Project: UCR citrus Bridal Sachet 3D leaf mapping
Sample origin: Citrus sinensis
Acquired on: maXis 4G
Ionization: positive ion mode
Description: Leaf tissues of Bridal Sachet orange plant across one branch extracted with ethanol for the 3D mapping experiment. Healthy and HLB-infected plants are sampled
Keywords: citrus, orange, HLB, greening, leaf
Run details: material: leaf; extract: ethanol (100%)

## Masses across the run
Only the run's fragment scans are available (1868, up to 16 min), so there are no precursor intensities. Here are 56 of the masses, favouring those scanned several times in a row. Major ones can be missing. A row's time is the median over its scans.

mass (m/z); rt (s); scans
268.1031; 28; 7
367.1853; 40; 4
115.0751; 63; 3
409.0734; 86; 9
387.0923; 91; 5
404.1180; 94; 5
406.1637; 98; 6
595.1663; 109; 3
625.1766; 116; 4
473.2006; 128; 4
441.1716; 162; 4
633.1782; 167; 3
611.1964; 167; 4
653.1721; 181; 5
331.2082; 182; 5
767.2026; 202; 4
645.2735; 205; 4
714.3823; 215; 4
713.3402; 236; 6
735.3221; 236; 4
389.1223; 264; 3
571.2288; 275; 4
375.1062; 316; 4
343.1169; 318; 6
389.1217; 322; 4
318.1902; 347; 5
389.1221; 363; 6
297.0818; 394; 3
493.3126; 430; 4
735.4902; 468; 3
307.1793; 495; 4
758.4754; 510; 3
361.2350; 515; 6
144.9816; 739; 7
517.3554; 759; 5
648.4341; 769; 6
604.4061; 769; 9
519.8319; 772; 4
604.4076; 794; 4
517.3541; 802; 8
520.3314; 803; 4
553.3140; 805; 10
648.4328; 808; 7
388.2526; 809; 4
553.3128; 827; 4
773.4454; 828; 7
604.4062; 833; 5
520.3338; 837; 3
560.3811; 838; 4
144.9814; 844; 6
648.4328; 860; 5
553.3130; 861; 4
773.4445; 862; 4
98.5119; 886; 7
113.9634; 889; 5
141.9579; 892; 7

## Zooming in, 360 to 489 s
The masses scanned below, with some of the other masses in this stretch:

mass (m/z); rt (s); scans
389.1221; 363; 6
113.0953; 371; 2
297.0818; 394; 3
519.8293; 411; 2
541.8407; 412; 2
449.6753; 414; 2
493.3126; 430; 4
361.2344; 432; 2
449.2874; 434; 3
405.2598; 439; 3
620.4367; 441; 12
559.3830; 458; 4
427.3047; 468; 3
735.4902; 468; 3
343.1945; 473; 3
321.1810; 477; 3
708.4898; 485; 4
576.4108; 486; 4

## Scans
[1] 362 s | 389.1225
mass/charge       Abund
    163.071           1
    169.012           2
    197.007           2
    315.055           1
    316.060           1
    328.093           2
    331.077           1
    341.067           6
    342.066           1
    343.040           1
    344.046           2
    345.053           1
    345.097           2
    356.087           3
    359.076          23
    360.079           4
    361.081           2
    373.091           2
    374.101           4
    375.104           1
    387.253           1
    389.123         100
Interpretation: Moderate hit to 5-Demethylnobiletin, COc1ccc(-c2cc(=O)c3c(O)c(OC)c(OC)c(OC)c3o2)cc1OC; C20H20O8 as [M+H]+. The formula is firmer than the structure.
Fragment ions:
169.012 = C7H5O5+
197.007 = C8H5O6+
341.067 = C18H13O7+
345.097 = C18H17O7+ loss of C2H4O
359.076 = C18H15O8+ loss of C2H6
373.091 = C19H17O8+ loss of CH4
389.123 = C20H21O8+ (precursor)

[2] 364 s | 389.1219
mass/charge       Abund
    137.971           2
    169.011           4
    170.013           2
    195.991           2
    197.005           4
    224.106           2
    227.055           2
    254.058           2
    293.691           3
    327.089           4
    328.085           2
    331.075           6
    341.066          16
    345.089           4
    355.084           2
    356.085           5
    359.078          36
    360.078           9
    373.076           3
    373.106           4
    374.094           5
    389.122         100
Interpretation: C20H21O8+; most likely C20H20O8 as [M+H]+. No structure assigned. Confidence 0.95.
Fragment ions:
169.011 = C7H5O5+
227.055 = C10H11O6+
341.066 = C18H13O7+
359.078 = C18H15O8+ loss of C2H6
389.122 = C20H21O8+ (precursor)
Chance of each structure for C20H20O8 [M+H]+:
5-Demethylnobiletin, COc1ccc(-c2cc(=O)c3c(O)c(OC)c(OC)c(OC)c3o2)cc1OC, p=0.10
COc1ccc(-c2cc(=O)c3c(OC)c(OC)c(OC)c(O)c3o2)cc1OC, p=0.06
UNII-8YB4C23QVN, COc1ccc(-c2cc(=O)c3c(OC)c(OC)c(O)c(OC)c3o2)cc1OC, p=0.06
4'-hydroxy-3',5,6,7,8-pentamethoxyflavone, COc1cc(-c2cc(=O)c3c(OC)c(OC)c(OC)c(OC)c3o2)ccc1O, p=0.03
other, p=0.75

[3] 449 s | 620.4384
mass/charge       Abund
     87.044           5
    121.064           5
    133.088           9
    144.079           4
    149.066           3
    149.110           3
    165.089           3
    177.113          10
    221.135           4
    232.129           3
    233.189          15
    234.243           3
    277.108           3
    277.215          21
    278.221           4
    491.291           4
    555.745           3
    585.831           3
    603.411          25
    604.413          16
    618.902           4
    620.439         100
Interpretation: Composition C32H62NO10+; not identified further. Confidence 0.99.
Fragment ions:
87.044 = C4H7O2+
121.064 = C8H9O+
165.089 = C10H13O2+
177.113 = C8H17O4+
233.189 = C16H25O+
277.108 = C15H17O5+
277.215 = C18H29O2+
603.411 = C32H59O10+ loss of NH3
620.439 = C32H62NO10+ (precursor)

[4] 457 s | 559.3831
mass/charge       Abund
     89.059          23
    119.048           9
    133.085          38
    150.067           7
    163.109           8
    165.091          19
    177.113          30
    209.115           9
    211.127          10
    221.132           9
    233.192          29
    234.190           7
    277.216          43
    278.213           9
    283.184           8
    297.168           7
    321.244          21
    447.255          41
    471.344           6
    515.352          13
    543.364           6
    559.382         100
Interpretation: C30H55O9+; most likely C30H54O9 as [M+H]+. No structure assigned. Confidence 0.91.
Fragment ions:
89.059 = C4H9O2+
119.048 = C8H7O+
133.085 = C6H13O3+
165.091 = C10H13O2+
177.113 = C8H17O4+
209.115 = C12H17O3+
221.132 = C17H17+
277.216 = C18H29O2+
297.168 = C16H25O5+
321.244 = C20H33O3+
447.255 = C22H39O9+
515.352 = C28H51O8+ loss of C2H4O
559.382 = C30H55O9+ (precursor)
Chance of each structure for C30H54O9 [M+H]+:
Anapoe-X-114, CC(C)(C)CC(C)(C)c1ccc(OCCOCCOCCOCCOCCOCCOCCOCCO)cc1, p=0.46
other, p=0.54

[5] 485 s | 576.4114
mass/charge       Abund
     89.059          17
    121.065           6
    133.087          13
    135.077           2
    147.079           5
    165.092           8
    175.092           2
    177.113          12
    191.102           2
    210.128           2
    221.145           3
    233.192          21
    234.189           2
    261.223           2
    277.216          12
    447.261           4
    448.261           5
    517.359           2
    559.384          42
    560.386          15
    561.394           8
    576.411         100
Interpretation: Composition C30H58NO9+; not identified further. Confidence 1.00.
Fragment ions:
89.059 = C4H9O2+
121.065 = C8H9O+
147.079 = C10H11O+
177.113 = C8H17O4+
210.128 = C15H16N+
261.223 = C18H29O+
277.216 = C18H29O2+
447.261 = C22H39O9+
559.384 = C30H55O9+ loss of NH3
576.411 = C30H58NO9+ (precursor)

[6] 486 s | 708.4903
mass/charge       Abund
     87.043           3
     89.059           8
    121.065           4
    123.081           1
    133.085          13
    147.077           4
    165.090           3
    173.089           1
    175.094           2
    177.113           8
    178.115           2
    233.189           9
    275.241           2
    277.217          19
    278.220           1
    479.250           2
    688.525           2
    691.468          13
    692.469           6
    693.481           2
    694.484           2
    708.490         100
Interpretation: C36H70NO12+; most likely C36H66O12 as [M+NH4]+. No structure assigned. Confidence 0.92.
Fragment ions:
87.043 = C4H7O2+
89.059 = C4H9O2+
121.065 = C8H9O+
123.081 = C8H11O+
133.085 = C6H13O3+
165.090 = C10H13O2+
177.113 = C8H17O4+
233.189 = C16H25O+
277.217 = C18H29O2+
479.250 = C22H39O11+
708.490 = C36H70NO12+ (precursor)
Chance of each structure for C36H66O12 [M+NH4]+:
Octoxynol-11, CC(C)(C)CC(C)(C)c1ccc(OCCOCCOCCOCCOCCOCCOCCOCCOCCOCCOCCO)cc1, p=0.51
CCCCCCCCc1ccc(OCCOCCOCCOCCOCCOCCOCCOCCOCCOCCOCCO)cc1, p=0.11
other, p=0.38

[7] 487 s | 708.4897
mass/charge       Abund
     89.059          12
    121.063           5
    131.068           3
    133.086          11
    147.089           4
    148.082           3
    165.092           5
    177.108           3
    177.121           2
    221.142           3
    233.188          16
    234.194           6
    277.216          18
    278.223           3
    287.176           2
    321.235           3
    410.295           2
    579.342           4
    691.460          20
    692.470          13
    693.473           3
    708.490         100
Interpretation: Composition C36H70NO12+; not identified further. Confidence 0.98.
Fragment ions:
89.059 = C4H9O2+
121.063 = C8H9O+
133.086 = C6H13O3+
233.188 = C16H25O+
277.216 = C18H29O2+
287.176 = C22H23+
691.460 = C36H67O12+ loss of NH3
708.490 = C36H70NO12+ (precursor)

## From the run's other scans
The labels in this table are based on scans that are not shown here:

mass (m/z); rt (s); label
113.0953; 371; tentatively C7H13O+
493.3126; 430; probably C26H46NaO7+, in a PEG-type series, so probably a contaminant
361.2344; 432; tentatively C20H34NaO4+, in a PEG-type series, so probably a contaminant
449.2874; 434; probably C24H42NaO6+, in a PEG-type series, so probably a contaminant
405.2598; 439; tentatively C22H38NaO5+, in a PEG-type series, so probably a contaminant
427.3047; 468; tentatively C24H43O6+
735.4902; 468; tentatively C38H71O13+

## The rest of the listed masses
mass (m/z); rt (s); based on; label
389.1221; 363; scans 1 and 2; tentatively 5-Demethylnobiletin or an isomer, C20H20O8 [M+H]+
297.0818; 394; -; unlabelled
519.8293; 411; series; probably a PEG-type polymer or detergent, one of a series 44.026 Da apart in neutral mass
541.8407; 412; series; probably a PEG-type polymer or detergent, one of a series 44.026 Da apart in neutral mass
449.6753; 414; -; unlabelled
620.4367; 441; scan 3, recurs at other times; C32H62NO10+ (perhaps background, or a peak's tail)
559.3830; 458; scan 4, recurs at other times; probably C30H54O9 [M+H]+ (perhaps background, or a peak's tail)
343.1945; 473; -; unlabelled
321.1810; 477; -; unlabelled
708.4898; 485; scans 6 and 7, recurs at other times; probably C36H66O12 [M+NH4]+ (perhaps background, or a peak's tail)
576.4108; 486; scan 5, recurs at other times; C30H58NO9+ (perhaps background, or a peak's tail)